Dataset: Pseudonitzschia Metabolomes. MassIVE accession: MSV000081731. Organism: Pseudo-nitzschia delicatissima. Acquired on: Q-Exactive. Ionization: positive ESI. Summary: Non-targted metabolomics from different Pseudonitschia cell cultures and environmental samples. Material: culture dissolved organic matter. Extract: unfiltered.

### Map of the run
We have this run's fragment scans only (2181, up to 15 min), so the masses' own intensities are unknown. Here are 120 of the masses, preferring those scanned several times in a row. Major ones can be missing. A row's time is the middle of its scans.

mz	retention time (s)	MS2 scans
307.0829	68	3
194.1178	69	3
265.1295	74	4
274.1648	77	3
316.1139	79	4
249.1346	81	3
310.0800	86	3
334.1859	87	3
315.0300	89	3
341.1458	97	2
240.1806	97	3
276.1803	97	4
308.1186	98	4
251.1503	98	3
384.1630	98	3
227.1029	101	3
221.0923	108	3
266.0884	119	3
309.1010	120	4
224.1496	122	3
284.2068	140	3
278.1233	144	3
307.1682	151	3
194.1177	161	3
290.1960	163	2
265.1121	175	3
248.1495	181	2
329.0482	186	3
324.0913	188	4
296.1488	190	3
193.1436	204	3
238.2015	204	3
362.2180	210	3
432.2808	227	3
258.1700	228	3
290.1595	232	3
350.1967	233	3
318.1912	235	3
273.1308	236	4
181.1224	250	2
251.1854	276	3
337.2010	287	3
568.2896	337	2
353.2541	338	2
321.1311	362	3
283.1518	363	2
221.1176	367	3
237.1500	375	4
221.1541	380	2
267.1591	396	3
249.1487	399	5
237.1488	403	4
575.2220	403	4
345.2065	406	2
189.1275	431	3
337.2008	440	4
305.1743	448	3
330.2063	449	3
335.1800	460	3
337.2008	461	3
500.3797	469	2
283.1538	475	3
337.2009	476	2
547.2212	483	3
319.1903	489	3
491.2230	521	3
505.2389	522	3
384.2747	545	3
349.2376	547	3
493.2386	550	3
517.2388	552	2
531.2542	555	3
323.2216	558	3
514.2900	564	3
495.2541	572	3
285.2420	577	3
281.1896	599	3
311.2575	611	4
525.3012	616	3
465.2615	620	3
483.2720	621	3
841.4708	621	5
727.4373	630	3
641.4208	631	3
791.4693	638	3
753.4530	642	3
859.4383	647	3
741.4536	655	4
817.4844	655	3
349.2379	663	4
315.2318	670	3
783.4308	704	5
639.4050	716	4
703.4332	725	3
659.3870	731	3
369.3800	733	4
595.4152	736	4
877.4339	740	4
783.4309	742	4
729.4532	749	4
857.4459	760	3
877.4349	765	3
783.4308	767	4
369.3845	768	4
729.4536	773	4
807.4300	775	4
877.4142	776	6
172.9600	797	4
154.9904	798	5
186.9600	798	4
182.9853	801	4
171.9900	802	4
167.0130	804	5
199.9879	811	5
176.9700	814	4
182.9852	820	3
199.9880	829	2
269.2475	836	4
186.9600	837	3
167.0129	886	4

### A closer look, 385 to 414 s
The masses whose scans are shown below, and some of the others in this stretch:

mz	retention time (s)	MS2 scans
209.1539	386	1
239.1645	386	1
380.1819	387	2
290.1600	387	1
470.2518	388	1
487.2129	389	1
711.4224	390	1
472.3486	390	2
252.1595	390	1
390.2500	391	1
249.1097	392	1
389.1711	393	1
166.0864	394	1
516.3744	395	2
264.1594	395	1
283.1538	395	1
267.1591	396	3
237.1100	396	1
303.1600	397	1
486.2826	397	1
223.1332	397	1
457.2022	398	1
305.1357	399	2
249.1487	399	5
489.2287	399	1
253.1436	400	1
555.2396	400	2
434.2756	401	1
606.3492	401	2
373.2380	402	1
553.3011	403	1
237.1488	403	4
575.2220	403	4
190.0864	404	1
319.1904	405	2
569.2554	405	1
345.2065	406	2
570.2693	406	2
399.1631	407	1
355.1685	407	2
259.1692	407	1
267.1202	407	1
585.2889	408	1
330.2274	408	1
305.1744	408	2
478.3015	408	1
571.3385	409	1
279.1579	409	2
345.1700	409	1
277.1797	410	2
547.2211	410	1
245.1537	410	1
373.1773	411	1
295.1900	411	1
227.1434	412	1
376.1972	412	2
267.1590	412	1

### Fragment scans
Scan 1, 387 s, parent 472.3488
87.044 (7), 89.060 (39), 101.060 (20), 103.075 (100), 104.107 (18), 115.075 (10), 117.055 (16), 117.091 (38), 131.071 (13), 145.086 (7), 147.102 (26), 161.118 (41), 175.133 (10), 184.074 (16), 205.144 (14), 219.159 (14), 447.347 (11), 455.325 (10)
Likely formula C22H46O9 ([M+NH4]+, ion C22H50NO9+). Class: Organooxygen compounds.
Peak assignments: 219.159 = C11H23O4+ | 205.144 = C10H21O4+ | 175.133 = C9H19O3+ | 161.118 = C8H17O3+ | 147.102 = C7H15O3+ | 145.086 = C7H13O3+ | 131.071 = C6H11O3+ | 117.091 = C6H13O2+ | 117.055 = C5H9O3+ | 115.075 = C6H11O2+ | 103.075 = C5H11O2+ | 101.060 = C5H9O2+ | 89.060 = C4H9O2+ | 87.044 = C4H7O2+

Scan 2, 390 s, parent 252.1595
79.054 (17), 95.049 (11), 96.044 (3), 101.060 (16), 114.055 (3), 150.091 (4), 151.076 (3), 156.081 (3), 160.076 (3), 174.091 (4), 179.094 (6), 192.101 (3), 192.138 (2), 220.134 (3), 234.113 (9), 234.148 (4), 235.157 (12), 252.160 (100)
Ion formula C14H22NO3+; adduct and structure open.
Peak assignments: 252.160 = C14H22NO3+ precursor | 235.157 = C14H21NO2+• | 234.148 = C14H20NO2+ (loss of H2O) | 220.134 = C13H18NO2+ (loss of CH4O) | 192.138 = C12H18NO+ (loss of C2H4O2) | 192.101 = C11H14NO2+ (loss of C3H8O) | 179.094 = C10H13NO2+• | 174.091 = C11H12NO+ | 156.081 = C11H10N+ | 151.076 = C9H11O2+ (loss of C5H11NO) | 150.091 = C9H12NO+ (loss of C5H10O2) | 114.055 = C5H8NO2+ (loss of C9H14O) | 101.060 = C5H9O2+ (loss of C9H13NO) | 96.044 = C5H6NO+ (loss of C9H16O2) | 95.049 = C6H7O+ (loss of C8H15NO2) | 79.054 = C6H7+ (loss of C8H15NO3)

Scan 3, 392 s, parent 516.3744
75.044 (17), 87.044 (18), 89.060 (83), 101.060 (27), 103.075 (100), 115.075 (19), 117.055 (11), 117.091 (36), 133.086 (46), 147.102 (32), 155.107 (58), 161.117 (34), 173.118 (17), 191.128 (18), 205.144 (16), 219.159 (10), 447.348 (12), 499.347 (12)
Likely formula C24H50O10 ([M+NH4]+, ion C24H54NO10+). Class: Organooxygen compounds.
Peak assignments: 499.347 = C24H51O10+ (loss of NH3) | 219.159 = C11H23O4+ | 205.144 = C10H21O4+ | 191.128 = C9H19O4+ | 173.118 = C9H17O3+ | 161.117 = C8H17O3+ | 155.107 = C9H15O2+ | 147.102 = C7H15O3+ | 133.086 = C6H13O3+ | 117.091 = C6H13O2+ | 117.055 = C5H9O3+ | 115.075 = C6H11O2+ | 103.075 = C5H11O2+ | 101.060 = C5H9O2+ | 89.060 = C4H9O2+ | 87.044 = C4H7O2+ | 75.044 = C3H7O2+

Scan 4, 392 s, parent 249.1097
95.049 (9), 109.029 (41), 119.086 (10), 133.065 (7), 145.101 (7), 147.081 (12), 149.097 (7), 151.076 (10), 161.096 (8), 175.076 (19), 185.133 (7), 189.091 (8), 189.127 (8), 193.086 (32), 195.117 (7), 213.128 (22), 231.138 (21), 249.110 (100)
Likely formula C12H18O4 ([M+Na]+, ion C12H18NaO4+).
Peak assignments: 249.110 = C12H18NaO4+ precursor | 193.086 = C11H13O3+ | 189.091 = C12H13O2+ | 175.076 = C11H11O2+ | 161.096 = C11H13O+ | 151.076 = C9H11O2+ (loss of C3H7NaO2) | 149.097 = C10H13O+ (loss of C2H5NaO3) | 147.081 = C10H11O+ | 145.101 = C11H13+ | 133.065 = C9H9O+ | 119.086 = C9H11+ (loss of C3H7NaO4) | 109.029 = C6H5O2+ (loss of C6H13NaO2) | 95.049 = C6H7O+ (loss of C6H11NaO3)

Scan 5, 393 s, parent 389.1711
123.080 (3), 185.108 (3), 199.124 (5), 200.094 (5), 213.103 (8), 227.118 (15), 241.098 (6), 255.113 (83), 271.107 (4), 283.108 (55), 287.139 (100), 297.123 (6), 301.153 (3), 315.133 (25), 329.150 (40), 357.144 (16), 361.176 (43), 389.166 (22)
Likely formula C20H24N2O6 ([M+H]+, ion C20H25N2O6+).
Peak assignments: 361.176 = C19H25N2O5+ (loss of CO) | 357.144 = C19H21N2O5+ (loss of CH4O) | 329.150 = C18H21N2O4+ (loss of C2H4O2) | 297.123 = C17H17N2O3+ (loss of C3H8O3) | 287.139 = C16H19N2O3+ (loss of C4H6O3) | 283.108 = C16H15N2O3+ (loss of C4H10O3) | 255.113 = C15H15N2O2+ (loss of C5H10O4) | 241.098 = C14H13N2O2+ (loss of C6H12O4) | 227.118 = C14H15N2O+ (loss of C6H10O5) | 213.103 = C13H13N2O+ (loss of C7H12O5) | 199.124 = C13H15N2+ (loss of C7H10O6)

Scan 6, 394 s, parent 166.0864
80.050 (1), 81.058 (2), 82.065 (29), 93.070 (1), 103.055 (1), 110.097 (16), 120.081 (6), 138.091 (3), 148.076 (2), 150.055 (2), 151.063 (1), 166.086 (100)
Ion formula C9H12NO2+; adduct and structure open.
Peak assignments: 166.086 = C9H12NO2+ precursor | 150.055 = C8H8NO2+ (loss of CH4) | 148.076 = C9H10NO+ (loss of H2O) | 138.091 = C8H12NO+ (loss of CO) | 120.081 = C8H10N+ (loss of CH2O2) | 110.097 = C7H12N+ (loss of C2O2) | 82.065 = C5H8N+ (loss of C4H4O2) | 80.050 = C5H6N+ (loss of C4H6O2)

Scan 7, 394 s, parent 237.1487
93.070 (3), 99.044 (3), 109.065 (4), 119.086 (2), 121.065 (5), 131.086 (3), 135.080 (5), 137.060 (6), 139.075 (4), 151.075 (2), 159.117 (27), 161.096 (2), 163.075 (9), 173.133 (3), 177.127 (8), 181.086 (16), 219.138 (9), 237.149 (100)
Ion formula C14H21O3+; adduct and structure open.
Peak assignments: 237.149 = C14H21O3+ precursor | 219.138 = C14H19O2+ (loss of H2O) | 181.086 = C10H13O3+ (loss of C4H8) | 177.127 = C12H17O+ (loss of C2H4O2) | 173.133 = C13H17+ (loss of CH2O2 + H2O) | 163.075 = C10H11O2+ (loss of C4H10O) | 161.096 = C11H13O+ (loss of C3H8O2) | 159.117 = C12H15+ (loss of C2H6O3) | 151.075 = C9H11O2+ (loss of C5H10O) | 139.075 = C8H11O2+ (loss of C6H10O) | 137.060 = C8H9O2+ (loss of C6H12O) | 135.080 = C9H11O+ (loss of C5H10O2) | 131.086 = C10H11+ (loss of C4H10O3) | 121.065 = C8H9O+ (loss of C6H12O2) | 119.086 = C9H11+ (loss of C5H10O3) | 109.065 = C7H9O+ (loss of C7H12O2) | 99.044 = C5H7O2+ (loss of C9H14O) | 93.070 = C7H9+ (loss of C7H12O3)

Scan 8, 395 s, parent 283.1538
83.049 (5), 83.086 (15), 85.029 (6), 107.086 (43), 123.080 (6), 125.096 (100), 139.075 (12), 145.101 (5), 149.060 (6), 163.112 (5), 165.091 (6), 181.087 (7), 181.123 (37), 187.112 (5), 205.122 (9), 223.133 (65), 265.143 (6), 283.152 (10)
Ion formula C15H23O5+; adduct and structure open.
Peak assignments: 283.152 = C15H23O5+ precursor | 265.143 = C15H21O4+ (loss of H2O) | 223.133 = C13H19O3+ (loss of C2H4O2) | 205.122 = C13H17O2+ (loss of C2H6O3) | 187.112 = C13H15O+ | 181.123 = C11H17O2+ (loss of C4H6O3) | 181.087 = C10H13O3+ (loss of C5H10O2) | 165.091 = C10H13O2+ (loss of C5H10O3) | 163.112 = C11H15O+ (loss of C4H8O4) | 149.060 = C9H9O2+ (loss of C6H14O3) | 145.101 = C11H13+ (loss of C4H10O5) | 139.075 = C8H11O2+ (loss of C7H12O3) | 125.096 = C8H13O+ (loss of C7H10O4) | 123.080 = C8H11O+ (loss of C7H12O4) | 107.086 = C8H11+ (loss of C7H12O5) | 85.029 = C4H5O2+ (loss of C11H18O3) | 83.086 = C6H11+ | 83.049 = C5H7O+

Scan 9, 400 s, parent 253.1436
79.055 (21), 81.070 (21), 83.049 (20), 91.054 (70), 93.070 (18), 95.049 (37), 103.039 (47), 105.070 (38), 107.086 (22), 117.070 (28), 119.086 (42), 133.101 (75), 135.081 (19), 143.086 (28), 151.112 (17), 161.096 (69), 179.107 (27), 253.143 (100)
Ion formula C14H21O4+; adduct and structure open.
Peak assignments: 253.143 = C14H21O4+ precursor | 179.107 = C11H15O2+ (loss of C3H6O2) | 161.096 = C11H13O+ (loss of C3H8O3) | 151.112 = C10H15O+ (loss of C4H6O3) | 143.086 = C11H11+ | 135.081 = C9H11O+ (loss of C5H10O3) | 133.101 = C10H13+ (loss of C4H8O4) | 119.086 = C9H11+ (loss of C5H10O4) | 117.070 = C9H9+ (loss of C5H12O4) | 107.086 = C8H11+ (loss of C6H10O4) | 105.070 = C8H9+ (loss of C6H12O4) | 103.039 = C4H7O3+ (loss of C10H14O) | 95.049 = C6H7O+ (loss of C8H14O3) | 93.070 = C7H9+ (loss of C7H12O4) | 91.054 = C7H7+ (loss of C7H14O4) | 83.049 = C5H7O+ (loss of C9H14O3) | 81.070 = C6H9+ (loss of C8H12O4) | 79.055 = C6H7+ (loss of C8H14O4)

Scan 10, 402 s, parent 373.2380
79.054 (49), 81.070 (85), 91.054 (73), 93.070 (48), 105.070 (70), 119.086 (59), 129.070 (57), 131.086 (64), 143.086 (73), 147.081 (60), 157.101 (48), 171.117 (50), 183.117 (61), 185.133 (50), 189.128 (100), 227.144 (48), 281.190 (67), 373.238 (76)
Ion formula C23H33O4+; adduct and structure open.
Peak assignments: 373.238 = C23H33O4+ precursor | 281.190 = C20H25O+ (loss of C3H8O3) | 227.144 = C16H19O+ (loss of C7H14O3) | 189.128 = C13H17O+ (loss of C10H16O3) | 185.133 = C14H17+ (loss of C9H16O4) | 183.117 = C14H15+ (loss of C9H18O4) | 171.117 = C13H15+ | 157.101 = C12H13+ | 147.081 = C10H11O+ | 143.086 = C11H11+ | 131.086 = C10H11+ | 129.070 = C10H9+ | 119.086 = C9H11+ | 105.070 = C8H9+ | 93.070 = C7H9+ | 91.054 = C7H7+ | 81.070 = C6H9+ | 79.054 = C6H7+

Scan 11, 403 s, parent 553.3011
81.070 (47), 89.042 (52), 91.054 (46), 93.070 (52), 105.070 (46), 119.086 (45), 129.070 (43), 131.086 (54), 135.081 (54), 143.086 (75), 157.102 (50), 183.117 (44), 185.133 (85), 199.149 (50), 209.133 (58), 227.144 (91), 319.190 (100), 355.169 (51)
Ion formula C29H45O10+; adduct and structure open.
Peak assignments: 319.190 = C19H27O4+ | 227.144 = C16H19O+ | 209.133 = C16H17+ | 199.149 = C15H19+ | 185.133 = C14H17+ | 183.117 = C14H15+ | 157.102 = C12H13+ | 143.086 = C11H11+ | 135.081 = C9H11O+ | 131.086 = C10H11+ | 129.070 = C10H9+ | 119.086 = C9H11+ | 105.070 = C8H9+ | 93.070 = C7H9+ | 91.054 = C7H7+ | 81.070 = C6H9+

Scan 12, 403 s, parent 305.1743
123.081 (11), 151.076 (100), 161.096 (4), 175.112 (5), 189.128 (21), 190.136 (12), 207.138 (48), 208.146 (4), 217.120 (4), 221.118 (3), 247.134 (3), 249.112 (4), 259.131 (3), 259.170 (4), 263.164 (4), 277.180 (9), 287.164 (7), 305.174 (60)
Ion formula C18H25O4+; adduct and structure open.
Peak assignments: 305.174 = C18H25O4+ precursor | 287.164 = C18H23O3+ (loss of H2O) | 277.180 = C17H25O3+ (loss of CO) | 263.164 = C16H23O3+ (loss of C2H2O) | 207.138 = C13H19O2+ (loss of C5H6O2) | 190.136 = C13H18O+• | 189.128 = C13H17O+ (loss of C5H8O3) | 175.112 = C12H15O+ (loss of C6H10O3) | 151.076 = C9H11O2+ (loss of C9H14O2) | 123.081 = C8H11O+ (loss of C10H14O3)

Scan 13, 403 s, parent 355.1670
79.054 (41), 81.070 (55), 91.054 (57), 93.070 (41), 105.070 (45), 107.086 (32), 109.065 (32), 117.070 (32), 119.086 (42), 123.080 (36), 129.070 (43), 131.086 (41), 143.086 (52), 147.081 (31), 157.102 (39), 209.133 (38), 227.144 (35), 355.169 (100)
Low-mass fragments fit 157.102 C12H13+, 143.086 C11H11+, 131.086 C10H11+, 129.070 C10H9+, 123.080 C8H11O+, 119.086 C9H11+, 117.070 C9H9+, 109.065 C7H9O+, 107.086 C8H11+, 105.070 C8H9+, 93.070 C7H9+, 91.054 C7H7+, 81.070 C6H9+, 79.054 C6H7+. Possible markers: 91.054 (benzyl or tropylium).

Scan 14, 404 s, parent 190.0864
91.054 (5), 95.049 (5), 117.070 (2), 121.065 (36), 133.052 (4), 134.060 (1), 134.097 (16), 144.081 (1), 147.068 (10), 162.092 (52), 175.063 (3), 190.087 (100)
Ion formula C11H12NO2+; adduct and structure open.
Peak assignments: 190.087 = C11H12NO2+ precursor | 162.092 = C10H12NO+ (loss of CO) | 147.068 = C9H9NO+• | 134.097 = C9H12N+ (loss of C2O2) | 121.065 = C8H9O+ (loss of C3H3NO) | 95.049 = C6H7O+ (loss of C5H5NO) | 91.054 = C7H7+ (loss of C4H5NO2)

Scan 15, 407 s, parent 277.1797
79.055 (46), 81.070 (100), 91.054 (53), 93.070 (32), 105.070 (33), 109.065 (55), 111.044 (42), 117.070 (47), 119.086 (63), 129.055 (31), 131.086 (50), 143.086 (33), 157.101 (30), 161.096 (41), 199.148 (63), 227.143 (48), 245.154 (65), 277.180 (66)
Ion formula C17H25O3+; adduct and structure open.
Peak assignments: 277.180 = C17H25O3+ precursor | 245.154 = C16H21O2+ (loss of CH4O) | 227.143 = C16H19O+ | 199.148 = C15H19+ (loss of C2H6O3) | 161.096 = C11H13O+ (loss of C6H12O2) | 157.101 = C12H13+ (loss of C5H12O3) | 143.086 = C11H11+ (loss of C6H14O3) | 131.086 = C10H11+ (loss of C7H14O3) | 129.055 = C6H9O3+ (loss of C11H16) | 119.086 = C9H11+ (loss of C8H14O3) | 117.070 = C9H9+ (loss of C8H16O3) | 111.044 = C6H7O2+ (loss of C11H18O) | 109.065 = C7H9O+ (loss of C10H16O2) | 105.070 = C8H9+ (loss of C9H16O3) | 93.070 = C7H9+ (loss of C10H16O3) | 91.054 = C7H7+ (loss of C10H18O3) | 81.070 = C6H9+ (loss of C11H16O3) | 79.055 = C6H7+ (loss of C11H18O3)

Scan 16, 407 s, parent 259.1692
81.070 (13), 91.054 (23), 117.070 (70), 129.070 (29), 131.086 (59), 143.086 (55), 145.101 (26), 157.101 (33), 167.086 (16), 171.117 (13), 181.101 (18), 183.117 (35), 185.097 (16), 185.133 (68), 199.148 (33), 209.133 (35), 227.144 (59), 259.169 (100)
Ion formula C17H23O2+; adduct and structure open.
Peak assignments: 259.169 = C17H23O2+ precursor | 227.144 = C16H19O+ (loss of CH4O) | 209.133 = C16H17+ | 199.148 = C15H19+ (loss of C2H4O2) | 185.133 = C14H17+ (loss of C3H6O2) | 185.097 = C13H13O+ (loss of C4H10O) | 183.117 = C14H15+ (loss of C3H8O2) | 181.101 = C14H13+ | 171.117 = C13H15+ (loss of C4H8O2) | 157.101 = C12H13+ (loss of C5H10O2) | 145.101 = C11H13+ (loss of C6H10O2) | 143.086 = C11H11+ (loss of C6H12O2) | 131.086 = C10H11+ (loss of C7H12O2) | 129.070 = C10H9+ (loss of C7H14O2) | 117.070 = C9H9+ (loss of C8H14O2) | 91.054 = C7H7+ (loss of C10H16O2) | 81.070 = C6H9+ (loss of C11H14O2)

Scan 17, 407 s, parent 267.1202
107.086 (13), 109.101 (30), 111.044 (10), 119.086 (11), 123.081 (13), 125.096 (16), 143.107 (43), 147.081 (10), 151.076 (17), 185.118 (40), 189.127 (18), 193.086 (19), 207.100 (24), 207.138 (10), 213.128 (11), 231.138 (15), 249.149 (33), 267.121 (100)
Likely formula C12H20O5 ([M+Na]+, ion C12H20NaO5+).
Peak assignments: 267.121 = C12H20NaO5+ precursor | 207.100 = C10H16NaO3+ (loss of C2H4O2) | 193.086 = C11H13O3+ | 185.118 = C10H17O3+ (loss of C2H3NaO2) | 151.076 = C9H11O2+ | 147.081 = C10H11O+ | 143.107 = C8H15O2+ (loss of C4H5NaO3) | 125.096 = C8H13O+ (loss of C4H7NaO4) | 123.081 = C8H11O+ (loss of C4H9NaO4) | 119.086 = C9H11+ | 111.044 = C6H7O2+ (loss of C6H13NaO3) | 109.101 = C8H13+ (loss of C4H7NaO5) | 107.086 = C8H11+ (loss of C4H9NaO5)

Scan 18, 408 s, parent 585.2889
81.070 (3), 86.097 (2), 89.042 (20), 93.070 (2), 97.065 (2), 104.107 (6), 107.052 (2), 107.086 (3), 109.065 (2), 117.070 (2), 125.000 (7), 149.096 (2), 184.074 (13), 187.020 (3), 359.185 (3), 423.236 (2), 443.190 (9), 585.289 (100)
Precursor loses C6H10O5 to 423.236. Low-mass fragments fit 149.096 C10H13O+, 117.070 C9H9+, 109.065 C7H9O+, 107.086 C8H11+, 104.107 C5H14NO+, 97.065 C6H9O+, 93.070 C7H9+, 86.097 C5H12N+, 81.070 C6H9+. Possible markers: 104.107 (choline).

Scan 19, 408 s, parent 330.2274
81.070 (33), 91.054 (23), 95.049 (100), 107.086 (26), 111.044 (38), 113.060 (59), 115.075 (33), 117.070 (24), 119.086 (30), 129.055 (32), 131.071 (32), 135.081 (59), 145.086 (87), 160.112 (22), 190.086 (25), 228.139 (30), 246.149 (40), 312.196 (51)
Ion formula C17H32NO5+; adduct and structure open.
Peak assignments: 246.149 = C15H20NO2+ | 228.139 = C15H18NO+ | 160.112 = C11H14N+ | 145.086 = C7H13O3+ (loss of C10H19NO2) | 135.081 = C9H11O+ | 131.071 = C6H11O3+ (loss of C11H21NO2) | 129.055 = C6H9O3+ | 119.086 = C9H11+ | 117.070 = C9H9+ | 115.075 = C6H11O2+ | 113.060 = C6H9O2+ | 111.044 = C6H7O2+ | 107.086 = C8H11+ | 95.049 = C6H7O+ | 91.054 = C7H7+ | 81.070 = C6H9+

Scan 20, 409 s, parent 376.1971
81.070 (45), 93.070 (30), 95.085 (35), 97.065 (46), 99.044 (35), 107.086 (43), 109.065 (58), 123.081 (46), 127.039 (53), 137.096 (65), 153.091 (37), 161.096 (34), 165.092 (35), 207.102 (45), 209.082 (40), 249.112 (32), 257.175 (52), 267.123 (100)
Likely formula C17H26O8 ([M+NH4]+, ion C17H30NO8+).
Peak assignments: 267.123 = C14H19O5+ | 257.175 = C14H25O4+ (loss of C3H5NO4) | 249.112 = C14H17O4+ | 165.092 = C10H13O2+ | 161.096 = C11H13O+ | 153.091 = C9H13O2+ | 137.096 = C9H13O+ | 127.039 = C6H7O3+ | 123.081 = C8H11O+ | 109.065 = C7H9O+ | 107.086 = C8H11+ | 99.044 = C5H7O2+ | 97.065 = C6H9O+ | 95.085 = C7H11+ | 93.070 = C7H9+ | 81.070 = C6H9+

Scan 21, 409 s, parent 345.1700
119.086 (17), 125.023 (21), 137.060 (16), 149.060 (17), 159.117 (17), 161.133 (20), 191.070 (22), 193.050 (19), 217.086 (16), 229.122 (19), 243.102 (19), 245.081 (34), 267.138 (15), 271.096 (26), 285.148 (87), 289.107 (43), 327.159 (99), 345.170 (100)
Ion formula C20H25O5+; adduct and structure open.
Peak assignments: 345.170 = C20H25O5+ precursor | 327.159 = C20H23O4+ (loss of H2O) | 289.107 = C16H17O5+ (loss of C4H8) | 285.148 = C18H21O3+ (loss of C2H4O2) | 271.096 = C16H15O4+ (loss of C4H10O) | 267.138 = C18H19O2+ (loss of C2H6O3) | 245.081 = C14H13O4+ (loss of C6H12O) | 243.102 = C15H15O3+ (loss of C5H10O2) | 229.122 = C15H17O2+ (loss of C5H8O3) | 217.086 = C13H13O3+ (loss of C7H12O2) | 193.050 = C10H9O4+ (loss of C10H16O) | 191.070 = C11H11O3+ (loss of C9H14O2) | 161.133 = C12H17+ (loss of C8H8O5) | 159.117 = C12H15+ (loss of C8H10O5) | 149.060 = C9H9O2+ (loss of C11H16O3) | 137.060 = C8H9O2+ | 125.023 = C6H5O3+ | 119.086 = C9H11+

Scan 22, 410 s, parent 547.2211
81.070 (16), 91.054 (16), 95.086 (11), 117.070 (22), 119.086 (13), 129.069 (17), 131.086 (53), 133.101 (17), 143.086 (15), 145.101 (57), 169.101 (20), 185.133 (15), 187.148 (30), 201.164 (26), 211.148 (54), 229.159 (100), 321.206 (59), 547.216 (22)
A weak lead: SQMG 16:5, C25H38O11S, [M+H]+.
Peak assignments: 547.216 = C25H39O11S+ precursor | 321.206 = C19H29O4+ | 229.159 = C16H21O+ | 211.148 = C16H19+ | 201.164 = C15H21+ | 187.148 = C14H19+ | 185.133 = C14H17+ | 169.101 = C13H13+ | 145.101 = C11H13+ | 143.086 = C11H11+ | 133.101 = C10H13+ | 131.086 = C10H11+ | 129.069 = C10H9+ | 119.086 = C9H11+ | 117.070 = C9H9+ | 95.086 = C7H11+ | 91.054 = C7H7+ | 81.070 = C6H9+

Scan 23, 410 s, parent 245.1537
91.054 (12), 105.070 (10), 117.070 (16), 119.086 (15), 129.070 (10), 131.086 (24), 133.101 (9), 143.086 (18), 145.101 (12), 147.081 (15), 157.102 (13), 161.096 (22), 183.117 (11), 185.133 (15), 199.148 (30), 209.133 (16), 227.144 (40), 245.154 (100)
Ion formula C16H21O2+; adduct and structure open.
Peak assignments: 245.154 = C16H21O2+ precursor | 227.144 = C16H19O+ (loss of H2O) | 209.133 = C16H17+ (loss of 2 H2O) | 199.148 = C15H19+ (loss of CH2O2) | 185.133 = C14H17+ (loss of C2H4O2) | 183.117 = C14H15+ (loss of C2H6O2) | 161.096 = C11H13O+ (loss of C5H8O) | 157.102 = C12H13+ (loss of C4H8O2) | 147.081 = C10H11O+ (loss of C6H10O) | 145.101 = C11H13+ (loss of C5H8O2) | 143.086 = C11H11+ (loss of C5H10O2) | 133.101 = C10H13+ (loss of C6H8O2) | 131.086 = C10H11+ (loss of C6H10O2) | 129.070 = C10H9+ (loss of C6H12O2) | 119.086 = C9H11+ (loss of C7H10O2) | 117.070 = C9H9+ (loss of C7H12O2) | 105.070 = C8H9+ (loss of C8H12O2) | 91.054 = C7H7+ (loss of C9H14O2)

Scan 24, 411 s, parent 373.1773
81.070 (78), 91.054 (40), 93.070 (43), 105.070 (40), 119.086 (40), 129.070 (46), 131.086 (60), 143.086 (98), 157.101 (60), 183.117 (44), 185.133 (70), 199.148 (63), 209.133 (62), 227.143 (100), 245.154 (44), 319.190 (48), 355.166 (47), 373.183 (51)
Precursor loses H2O to 355.166. Candidate ion formulas, none certain: C18H30O6P+ 0.67. Under C18H30O6P+: assigned product ions: 355.166 C18H28O5P+, 245.154 C16H21O2+, 227.143 C16H19O+, 209.133 C16H17+, 199.148 C15H19+, 185.133 C14H17+, 183.117 C14H15+, 157.101 C12H13+, 143.086 C11H11+, 131.086 C10H11+, 129.070 C10H9+, 119.086 C9H11+, 105.070 C8H9+, 93.070 C7H9+, 91.054 C7H7+, 81.070 C6H9+.

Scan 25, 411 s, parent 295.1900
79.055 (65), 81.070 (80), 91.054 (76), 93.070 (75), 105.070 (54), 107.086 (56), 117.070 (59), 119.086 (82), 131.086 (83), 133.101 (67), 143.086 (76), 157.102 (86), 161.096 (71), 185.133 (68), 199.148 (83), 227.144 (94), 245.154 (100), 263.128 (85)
Likely formula C17H26O4 ([M+H]+, ion C17H27O4+).
Peak assignments: 245.154 = C16H21O2+ | 227.144 = C16H19O+ | 199.148 = C15H19+ | 185.133 = C14H17+ | 161.096 = C11H13O+ (loss of C6H14O3) | 157.102 = C12H13+ | 143.086 = C11H11+ | 133.101 = C10H13+ (loss of C7H14O4) | 131.086 = C10H11+ (loss of C7H16O4) | 119.086 = C9H11+ (loss of C8H16O4) | 117.070 = C9H9+ (loss of C8H18O4) | 107.086 = C8H11+ (loss of C9H16O4) | 105.070 = C8H9+ (loss of C9H18O4) | 93.070 = C7H9+ | 91.054 = C7H7+ | 81.070 = C6H9+ | 79.055 = C6H7+

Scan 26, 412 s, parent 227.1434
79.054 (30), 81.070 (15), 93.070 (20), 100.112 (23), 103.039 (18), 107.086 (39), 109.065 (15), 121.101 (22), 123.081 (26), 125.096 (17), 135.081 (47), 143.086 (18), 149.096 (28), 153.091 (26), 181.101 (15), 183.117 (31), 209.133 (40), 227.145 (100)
Precursor loses H2O to 209.133, C2H6O to 181.101, C6H6 to 149.096. Low-mass fragments fit 149.096 C10H13O+, 143.086 C11H11+, 135.081 C9H11O+, 123.081 C8H11O+, 121.101 C9H13+, 109.065 C7H9O+, 107.086 C8H11+, 93.070 C7H9+, 81.070 C6H9+, 79.054 C6H7+.

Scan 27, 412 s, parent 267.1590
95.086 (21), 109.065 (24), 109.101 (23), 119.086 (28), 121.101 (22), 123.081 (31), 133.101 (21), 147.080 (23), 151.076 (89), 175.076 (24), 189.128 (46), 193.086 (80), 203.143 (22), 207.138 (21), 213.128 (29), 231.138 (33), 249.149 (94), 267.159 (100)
Likely formula C15H22O4 ([M+H]+, ion C15H23O4+).
Peak assignments: 267.159 = C15H23O4+ precursor | 249.149 = C15H21O3+ (loss of H2O) | 231.138 = C15H19O2+ (loss of 2 H2O) | 213.128 = C15H17O+ (loss of 3 H2O) | 207.138 = C13H19O2+ (loss of C2H4O2) | 203.143 = C14H19O+ (loss of CH2O2 + H2O) | 193.086 = C11H13O3+ (loss of C4H10O) | 189.128 = C13H17O+ (loss of C2H6O3) | 151.076 = C9H11O2+ (loss of C6H12O2) | 147.080 = C10H11O+ (loss of C5H12O3) | 133.101 = C10H13+ (loss of C5H10O4) | 123.081 = C8H11O+ (loss of C7H12O3) | 121.101 = C9H13+ (loss of C6H10O4) | 119.086 = C9H11+ (loss of C6H12O4) | 109.101 = C8H13+ (loss of C7H10O4) | 109.065 = C7H9O+ (loss of C8H14O3) | 95.086 = C7H11+ (loss of C8H12O4)

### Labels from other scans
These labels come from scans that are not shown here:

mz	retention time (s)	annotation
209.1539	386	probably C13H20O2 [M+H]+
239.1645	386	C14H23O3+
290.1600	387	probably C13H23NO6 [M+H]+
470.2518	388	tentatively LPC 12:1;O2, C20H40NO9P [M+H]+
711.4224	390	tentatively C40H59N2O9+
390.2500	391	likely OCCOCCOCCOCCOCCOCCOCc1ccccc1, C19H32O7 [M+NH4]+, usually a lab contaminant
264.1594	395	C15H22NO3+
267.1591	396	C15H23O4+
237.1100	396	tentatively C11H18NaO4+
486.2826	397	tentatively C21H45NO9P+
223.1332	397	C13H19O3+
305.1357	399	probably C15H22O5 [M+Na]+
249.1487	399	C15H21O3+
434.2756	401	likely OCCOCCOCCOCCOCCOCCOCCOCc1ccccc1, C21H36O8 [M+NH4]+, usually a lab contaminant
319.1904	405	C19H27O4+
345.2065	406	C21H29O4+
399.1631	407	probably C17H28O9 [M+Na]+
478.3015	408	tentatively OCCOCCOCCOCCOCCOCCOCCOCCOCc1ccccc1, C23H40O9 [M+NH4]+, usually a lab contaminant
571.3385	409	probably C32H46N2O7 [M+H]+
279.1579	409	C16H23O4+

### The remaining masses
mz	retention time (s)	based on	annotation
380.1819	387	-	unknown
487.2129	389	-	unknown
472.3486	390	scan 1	probably C22H46O9 [M+NH4]+
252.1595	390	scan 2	C14H22NO3+
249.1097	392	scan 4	probably C12H18O4 [M+Na]+
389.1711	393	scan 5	probably C20H24N2O6 [M+H]+
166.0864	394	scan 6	C9H12NO2+
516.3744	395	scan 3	probably C24H50O10 [M+NH4]+
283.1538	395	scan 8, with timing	probably [M+H]+ of the molecule that gives 305.1357 (C15H22O5)
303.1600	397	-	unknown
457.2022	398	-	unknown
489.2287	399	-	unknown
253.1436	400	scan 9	C14H21O4+
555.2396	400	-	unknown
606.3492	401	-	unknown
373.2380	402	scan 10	C23H33O4+
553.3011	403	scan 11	C29H45O10+
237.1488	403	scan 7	C14H21O3+
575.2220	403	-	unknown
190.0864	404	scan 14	C11H12NO2+
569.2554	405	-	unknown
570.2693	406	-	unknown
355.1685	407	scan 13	unknown
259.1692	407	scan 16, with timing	probably [M+H-2H2O]+ of the molecule that gives 295.1900 (C17H26O4)
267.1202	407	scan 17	probably C12H20O5 [M+Na]+
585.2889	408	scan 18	unknown
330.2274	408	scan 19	C17H32NO5+
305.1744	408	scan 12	C18H25O4+
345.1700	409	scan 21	C20H25O5+
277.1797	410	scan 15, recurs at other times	C17H25O3+ (perhaps background, or a peak's tail)
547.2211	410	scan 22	tentatively SQMG 16:5, C25H38O11S [M+H]+
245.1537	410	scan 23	C16H21O2+
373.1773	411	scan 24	unknown
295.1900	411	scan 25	probably C17H26O4 [M+H]+
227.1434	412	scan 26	unknown
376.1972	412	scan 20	probably C17H26O8 [M+NH4]+
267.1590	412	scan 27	probably C15H22O4 [M+H]+

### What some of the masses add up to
- At 399 s, 2 masses probably come from one molecule, C15H22O5: 305.1357 [M+Na]+ and 283.1538 [M+H]+.
- At 411 s, 2 masses probably come from one molecule, C17H26O4: 295.1900 [M+H]+ and 259.1692 [M+H-2H2O]+.